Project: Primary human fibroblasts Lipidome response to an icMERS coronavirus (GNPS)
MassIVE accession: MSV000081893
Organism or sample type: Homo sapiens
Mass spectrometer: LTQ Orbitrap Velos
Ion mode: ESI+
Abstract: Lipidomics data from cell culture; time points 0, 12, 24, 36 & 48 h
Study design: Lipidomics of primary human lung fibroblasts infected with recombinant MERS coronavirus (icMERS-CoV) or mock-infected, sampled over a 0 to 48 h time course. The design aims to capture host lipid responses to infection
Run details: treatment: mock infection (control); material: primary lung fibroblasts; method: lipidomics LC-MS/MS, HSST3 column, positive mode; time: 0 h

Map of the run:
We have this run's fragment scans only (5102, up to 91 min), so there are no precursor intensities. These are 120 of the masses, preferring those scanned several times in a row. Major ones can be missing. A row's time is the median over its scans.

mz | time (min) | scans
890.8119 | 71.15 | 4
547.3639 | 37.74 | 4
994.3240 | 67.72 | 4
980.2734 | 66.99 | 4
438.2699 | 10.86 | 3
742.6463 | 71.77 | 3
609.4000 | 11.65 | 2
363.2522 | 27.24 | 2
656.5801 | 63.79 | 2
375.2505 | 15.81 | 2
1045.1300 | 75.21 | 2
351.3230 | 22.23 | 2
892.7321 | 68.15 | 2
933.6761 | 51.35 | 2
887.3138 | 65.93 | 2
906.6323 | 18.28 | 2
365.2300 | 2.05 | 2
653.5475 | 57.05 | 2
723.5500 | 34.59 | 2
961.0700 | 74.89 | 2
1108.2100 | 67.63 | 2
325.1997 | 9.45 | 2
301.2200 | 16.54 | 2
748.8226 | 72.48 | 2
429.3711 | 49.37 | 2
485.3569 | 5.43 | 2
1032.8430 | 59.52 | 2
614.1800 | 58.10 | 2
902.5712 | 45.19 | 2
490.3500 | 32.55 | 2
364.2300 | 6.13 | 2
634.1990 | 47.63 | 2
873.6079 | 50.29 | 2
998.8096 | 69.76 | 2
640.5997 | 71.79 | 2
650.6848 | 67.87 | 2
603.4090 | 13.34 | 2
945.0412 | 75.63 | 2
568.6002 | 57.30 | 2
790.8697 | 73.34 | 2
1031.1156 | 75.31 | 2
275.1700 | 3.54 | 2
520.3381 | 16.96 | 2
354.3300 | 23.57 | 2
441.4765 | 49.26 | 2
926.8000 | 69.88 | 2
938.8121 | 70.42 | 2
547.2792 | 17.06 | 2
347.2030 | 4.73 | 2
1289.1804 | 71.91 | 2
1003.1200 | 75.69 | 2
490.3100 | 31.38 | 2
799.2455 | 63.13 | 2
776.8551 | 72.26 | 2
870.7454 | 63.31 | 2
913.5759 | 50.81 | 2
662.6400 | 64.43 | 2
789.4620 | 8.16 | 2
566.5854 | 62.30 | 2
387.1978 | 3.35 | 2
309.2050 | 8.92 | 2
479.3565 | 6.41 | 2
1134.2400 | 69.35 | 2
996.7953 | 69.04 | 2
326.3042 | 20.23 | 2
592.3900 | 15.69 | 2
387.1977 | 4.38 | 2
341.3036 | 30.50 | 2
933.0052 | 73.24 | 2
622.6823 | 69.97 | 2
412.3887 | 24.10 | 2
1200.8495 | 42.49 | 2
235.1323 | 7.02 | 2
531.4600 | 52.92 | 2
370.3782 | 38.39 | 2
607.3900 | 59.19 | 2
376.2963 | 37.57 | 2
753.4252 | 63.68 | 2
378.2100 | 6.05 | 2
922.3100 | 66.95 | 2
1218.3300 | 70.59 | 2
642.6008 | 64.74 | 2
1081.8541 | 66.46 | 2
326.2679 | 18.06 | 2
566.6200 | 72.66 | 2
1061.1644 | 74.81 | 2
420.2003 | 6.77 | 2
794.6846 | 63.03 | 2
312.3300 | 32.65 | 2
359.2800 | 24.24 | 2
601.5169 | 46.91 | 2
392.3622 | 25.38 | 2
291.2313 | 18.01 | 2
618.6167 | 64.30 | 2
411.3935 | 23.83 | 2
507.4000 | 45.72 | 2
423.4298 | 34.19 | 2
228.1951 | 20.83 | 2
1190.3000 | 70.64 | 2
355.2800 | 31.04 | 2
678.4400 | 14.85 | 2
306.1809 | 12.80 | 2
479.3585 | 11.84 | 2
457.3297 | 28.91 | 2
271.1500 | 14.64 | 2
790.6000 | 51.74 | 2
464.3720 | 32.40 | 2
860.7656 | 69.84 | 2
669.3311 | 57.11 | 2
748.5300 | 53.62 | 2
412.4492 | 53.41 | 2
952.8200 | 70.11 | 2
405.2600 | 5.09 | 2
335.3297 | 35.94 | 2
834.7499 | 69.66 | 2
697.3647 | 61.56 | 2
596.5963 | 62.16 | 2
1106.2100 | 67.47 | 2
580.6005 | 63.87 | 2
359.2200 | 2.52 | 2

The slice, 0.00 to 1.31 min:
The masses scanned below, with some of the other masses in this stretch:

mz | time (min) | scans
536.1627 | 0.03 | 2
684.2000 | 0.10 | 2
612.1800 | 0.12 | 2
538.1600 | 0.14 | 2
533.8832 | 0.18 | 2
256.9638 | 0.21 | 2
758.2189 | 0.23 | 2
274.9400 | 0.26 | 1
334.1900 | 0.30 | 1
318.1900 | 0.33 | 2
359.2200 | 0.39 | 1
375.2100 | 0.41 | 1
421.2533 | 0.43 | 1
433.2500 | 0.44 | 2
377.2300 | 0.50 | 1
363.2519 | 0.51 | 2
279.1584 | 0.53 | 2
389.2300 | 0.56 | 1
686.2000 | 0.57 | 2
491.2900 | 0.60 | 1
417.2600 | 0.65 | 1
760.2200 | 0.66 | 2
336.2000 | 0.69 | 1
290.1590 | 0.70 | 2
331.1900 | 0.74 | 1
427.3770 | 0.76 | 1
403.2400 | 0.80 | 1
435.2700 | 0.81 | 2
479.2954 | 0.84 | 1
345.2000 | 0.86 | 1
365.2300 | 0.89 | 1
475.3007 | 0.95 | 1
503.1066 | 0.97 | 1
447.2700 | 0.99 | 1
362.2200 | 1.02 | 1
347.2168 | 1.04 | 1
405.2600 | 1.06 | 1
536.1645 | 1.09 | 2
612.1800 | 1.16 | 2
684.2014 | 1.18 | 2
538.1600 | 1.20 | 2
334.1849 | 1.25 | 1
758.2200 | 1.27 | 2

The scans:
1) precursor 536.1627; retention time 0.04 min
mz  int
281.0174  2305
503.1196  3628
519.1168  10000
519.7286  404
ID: Reads as siloxane background ion. A better scan would help confirm this.

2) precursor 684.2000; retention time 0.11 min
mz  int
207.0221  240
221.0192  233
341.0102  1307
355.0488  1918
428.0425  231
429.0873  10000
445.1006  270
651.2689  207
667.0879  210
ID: Reads as siloxane background ion. A better scan would help confirm this.

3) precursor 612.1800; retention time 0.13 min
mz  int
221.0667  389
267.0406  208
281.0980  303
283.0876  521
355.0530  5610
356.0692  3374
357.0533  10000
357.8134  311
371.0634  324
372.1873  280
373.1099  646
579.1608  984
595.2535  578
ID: Reads as siloxane background ion. A better scan would help confirm this.

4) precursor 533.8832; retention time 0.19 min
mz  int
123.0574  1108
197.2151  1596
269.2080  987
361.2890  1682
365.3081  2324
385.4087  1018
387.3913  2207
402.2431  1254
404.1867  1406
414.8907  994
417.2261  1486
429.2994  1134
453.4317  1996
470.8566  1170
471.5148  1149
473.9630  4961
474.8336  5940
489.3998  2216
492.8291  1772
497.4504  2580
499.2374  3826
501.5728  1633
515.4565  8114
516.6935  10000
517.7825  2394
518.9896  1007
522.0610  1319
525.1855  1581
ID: Reads as inorganic or metal-containing ion. A better scan would help confirm this.

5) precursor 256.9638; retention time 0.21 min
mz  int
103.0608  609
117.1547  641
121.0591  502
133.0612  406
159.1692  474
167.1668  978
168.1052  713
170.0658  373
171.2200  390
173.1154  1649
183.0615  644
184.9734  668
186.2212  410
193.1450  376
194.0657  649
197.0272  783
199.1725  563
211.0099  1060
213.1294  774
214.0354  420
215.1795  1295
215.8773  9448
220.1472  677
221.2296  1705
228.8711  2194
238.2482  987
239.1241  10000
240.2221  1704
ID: Reads as inorganic or metal-containing ion. A better scan would help confirm this.

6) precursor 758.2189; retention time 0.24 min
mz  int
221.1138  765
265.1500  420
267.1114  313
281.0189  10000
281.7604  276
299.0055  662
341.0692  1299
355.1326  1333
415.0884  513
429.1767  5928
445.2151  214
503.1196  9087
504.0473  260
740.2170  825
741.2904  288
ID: Reads as siloxane background ion. A better scan would help confirm this.

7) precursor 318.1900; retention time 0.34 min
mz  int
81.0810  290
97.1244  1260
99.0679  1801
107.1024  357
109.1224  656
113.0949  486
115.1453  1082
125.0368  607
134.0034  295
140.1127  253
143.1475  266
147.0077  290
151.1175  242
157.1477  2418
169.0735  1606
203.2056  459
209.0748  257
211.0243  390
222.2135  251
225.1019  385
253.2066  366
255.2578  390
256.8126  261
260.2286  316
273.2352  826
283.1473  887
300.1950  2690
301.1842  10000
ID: The ion is C15H28NO6+. A better scan would help confirm this. Much of the strong signal is not assigned to this ion.

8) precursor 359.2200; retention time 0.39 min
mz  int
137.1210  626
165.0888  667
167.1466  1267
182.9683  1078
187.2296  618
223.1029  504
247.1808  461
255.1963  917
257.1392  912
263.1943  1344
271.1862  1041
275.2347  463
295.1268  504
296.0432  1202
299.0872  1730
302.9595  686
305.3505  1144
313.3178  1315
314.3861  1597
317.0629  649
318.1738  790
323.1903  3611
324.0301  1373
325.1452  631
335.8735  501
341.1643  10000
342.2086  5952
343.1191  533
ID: Tentative composition C22H31O4+. Much of the strong signal is not assigned to this ion.

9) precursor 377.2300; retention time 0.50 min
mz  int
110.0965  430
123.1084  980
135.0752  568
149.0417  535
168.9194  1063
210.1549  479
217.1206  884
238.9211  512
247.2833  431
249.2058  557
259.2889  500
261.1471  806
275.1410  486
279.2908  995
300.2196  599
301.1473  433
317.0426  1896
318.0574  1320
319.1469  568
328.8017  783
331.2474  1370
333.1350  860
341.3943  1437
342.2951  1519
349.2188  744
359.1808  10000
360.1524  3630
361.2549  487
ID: Tentative composition C20H34NaO5+. A better scan would help confirm this. Much of the strong signal is not assigned to this ion.

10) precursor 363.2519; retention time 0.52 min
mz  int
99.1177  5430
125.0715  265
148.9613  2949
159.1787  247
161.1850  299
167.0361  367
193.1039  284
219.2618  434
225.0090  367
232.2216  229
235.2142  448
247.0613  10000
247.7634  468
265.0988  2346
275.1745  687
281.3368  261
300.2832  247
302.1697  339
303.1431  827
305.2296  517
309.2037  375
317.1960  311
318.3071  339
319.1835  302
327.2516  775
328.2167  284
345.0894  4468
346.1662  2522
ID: The ion is C22H35O4+. A better scan would help confirm this. Much of the strong signal is not assigned to this ion.

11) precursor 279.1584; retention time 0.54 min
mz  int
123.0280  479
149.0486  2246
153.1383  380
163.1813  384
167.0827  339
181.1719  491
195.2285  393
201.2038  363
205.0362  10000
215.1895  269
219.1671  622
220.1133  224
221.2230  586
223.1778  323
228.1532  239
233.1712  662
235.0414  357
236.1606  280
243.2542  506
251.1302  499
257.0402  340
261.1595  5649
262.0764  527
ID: The ion is C16H23O4+. A better scan would help confirm this. Much of the strong signal is not assigned to this ion.

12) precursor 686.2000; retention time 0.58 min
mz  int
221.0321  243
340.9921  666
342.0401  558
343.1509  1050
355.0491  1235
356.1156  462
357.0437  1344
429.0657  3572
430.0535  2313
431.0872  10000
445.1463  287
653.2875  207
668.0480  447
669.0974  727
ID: Reads as siloxane background ion. A better scan would help confirm this.

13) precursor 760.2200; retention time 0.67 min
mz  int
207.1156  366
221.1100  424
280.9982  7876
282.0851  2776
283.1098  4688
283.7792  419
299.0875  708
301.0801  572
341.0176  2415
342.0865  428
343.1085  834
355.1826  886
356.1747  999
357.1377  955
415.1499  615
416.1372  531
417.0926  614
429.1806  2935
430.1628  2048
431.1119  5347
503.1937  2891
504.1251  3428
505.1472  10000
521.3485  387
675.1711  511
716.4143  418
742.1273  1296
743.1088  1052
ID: Reads as siloxane background ion. A better scan would help confirm this.

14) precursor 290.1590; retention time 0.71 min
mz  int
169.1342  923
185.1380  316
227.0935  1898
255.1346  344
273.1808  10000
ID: The ion is C13H24NO6+. A better scan would help confirm this. Much of the strong signal is not assigned to this ion.

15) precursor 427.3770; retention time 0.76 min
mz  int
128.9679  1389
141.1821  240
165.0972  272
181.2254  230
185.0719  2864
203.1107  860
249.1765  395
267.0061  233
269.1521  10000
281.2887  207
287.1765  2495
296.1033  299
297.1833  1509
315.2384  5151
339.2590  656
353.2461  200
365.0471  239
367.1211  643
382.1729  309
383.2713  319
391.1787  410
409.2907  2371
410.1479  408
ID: Tentative composition C26H51O4+. A better scan would help confirm this. Much of the strong signal is not assigned to this ion.

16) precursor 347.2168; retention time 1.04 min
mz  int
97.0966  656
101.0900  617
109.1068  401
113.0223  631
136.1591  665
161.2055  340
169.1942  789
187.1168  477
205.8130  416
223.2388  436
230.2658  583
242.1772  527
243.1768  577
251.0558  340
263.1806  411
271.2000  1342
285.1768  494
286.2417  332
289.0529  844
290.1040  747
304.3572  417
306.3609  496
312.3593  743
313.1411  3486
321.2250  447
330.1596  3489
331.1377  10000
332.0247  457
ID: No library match. Formula: undetermined. By mass alone: 169.1942 C12H25+, 113.0223 C5H5O3+.

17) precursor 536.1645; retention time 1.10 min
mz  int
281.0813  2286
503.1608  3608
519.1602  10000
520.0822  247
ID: Reads as siloxane background ion. A better scan would help confirm this.

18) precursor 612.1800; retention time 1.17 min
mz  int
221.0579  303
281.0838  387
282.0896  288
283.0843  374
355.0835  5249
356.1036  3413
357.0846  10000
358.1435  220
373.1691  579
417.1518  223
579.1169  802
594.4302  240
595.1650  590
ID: Reads as siloxane background ion. A better scan would help confirm this.

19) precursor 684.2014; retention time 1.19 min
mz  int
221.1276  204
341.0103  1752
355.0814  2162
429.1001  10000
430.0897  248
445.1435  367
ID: Reads as siloxane background ion. A better scan would help confirm this.

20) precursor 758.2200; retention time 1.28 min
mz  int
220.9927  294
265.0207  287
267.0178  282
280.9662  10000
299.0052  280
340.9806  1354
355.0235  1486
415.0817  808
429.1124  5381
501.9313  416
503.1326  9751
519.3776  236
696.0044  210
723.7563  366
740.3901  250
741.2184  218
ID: Reads as siloxane background ion. A better scan would help confirm this.

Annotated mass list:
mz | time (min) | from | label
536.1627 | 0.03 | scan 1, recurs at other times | probably a siloxane background ion (perhaps background, or a peak's tail)
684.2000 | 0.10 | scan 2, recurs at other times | probably a siloxane background ion (perhaps background, or a peak's tail)
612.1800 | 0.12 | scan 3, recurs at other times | probably a siloxane background ion (perhaps background, or a peak's tail)
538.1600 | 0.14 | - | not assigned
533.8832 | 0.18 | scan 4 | probably an inorganic or metal-containing ion
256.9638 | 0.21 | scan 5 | probably an inorganic or metal-containing ion
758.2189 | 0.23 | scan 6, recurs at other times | probably a siloxane background ion (perhaps background, or a peak's tail)
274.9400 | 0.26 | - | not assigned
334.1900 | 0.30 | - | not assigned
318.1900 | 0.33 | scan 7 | probably C15H28NO6+ (the spectrum may be mixed)
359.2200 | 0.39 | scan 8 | tentatively C22H31O4+ (the spectrum may be mixed)
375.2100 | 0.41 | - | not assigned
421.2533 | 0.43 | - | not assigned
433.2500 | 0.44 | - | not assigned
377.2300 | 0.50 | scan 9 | tentatively C20H34NaO5+ (the spectrum may be mixed)
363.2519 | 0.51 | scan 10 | probably C22H35O4+ (the spectrum may be mixed)
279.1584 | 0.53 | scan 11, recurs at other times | probably C16H23O4+ (the spectrum may be mixed) (perhaps background, or a peak's tail)
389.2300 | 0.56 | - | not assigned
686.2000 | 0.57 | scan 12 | probably a siloxane background ion
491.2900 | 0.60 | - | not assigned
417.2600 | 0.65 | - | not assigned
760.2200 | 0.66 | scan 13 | probably a siloxane background ion
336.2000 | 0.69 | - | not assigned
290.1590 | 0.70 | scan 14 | probably C13H24NO6+ (the spectrum may be mixed)
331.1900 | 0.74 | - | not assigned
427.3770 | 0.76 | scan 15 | tentatively C26H51O4+ (the spectrum may be mixed)
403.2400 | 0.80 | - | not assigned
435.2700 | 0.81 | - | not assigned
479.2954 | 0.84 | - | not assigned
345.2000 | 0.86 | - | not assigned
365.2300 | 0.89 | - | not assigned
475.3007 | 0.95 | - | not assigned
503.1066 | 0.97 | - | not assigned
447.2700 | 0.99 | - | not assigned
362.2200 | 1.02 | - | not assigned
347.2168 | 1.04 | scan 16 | not assigned
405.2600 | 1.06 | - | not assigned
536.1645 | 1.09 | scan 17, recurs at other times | probably a siloxane background ion (perhaps background, or a peak's tail)
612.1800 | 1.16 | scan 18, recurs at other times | probably a siloxane background ion (perhaps background, or a peak's tail)
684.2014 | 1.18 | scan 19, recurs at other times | probably a siloxane background ion (perhaps background, or a peak's tail)
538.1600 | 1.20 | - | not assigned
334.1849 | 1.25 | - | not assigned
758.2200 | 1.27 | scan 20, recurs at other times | probably a siloxane background ion (perhaps background, or a peak's tail)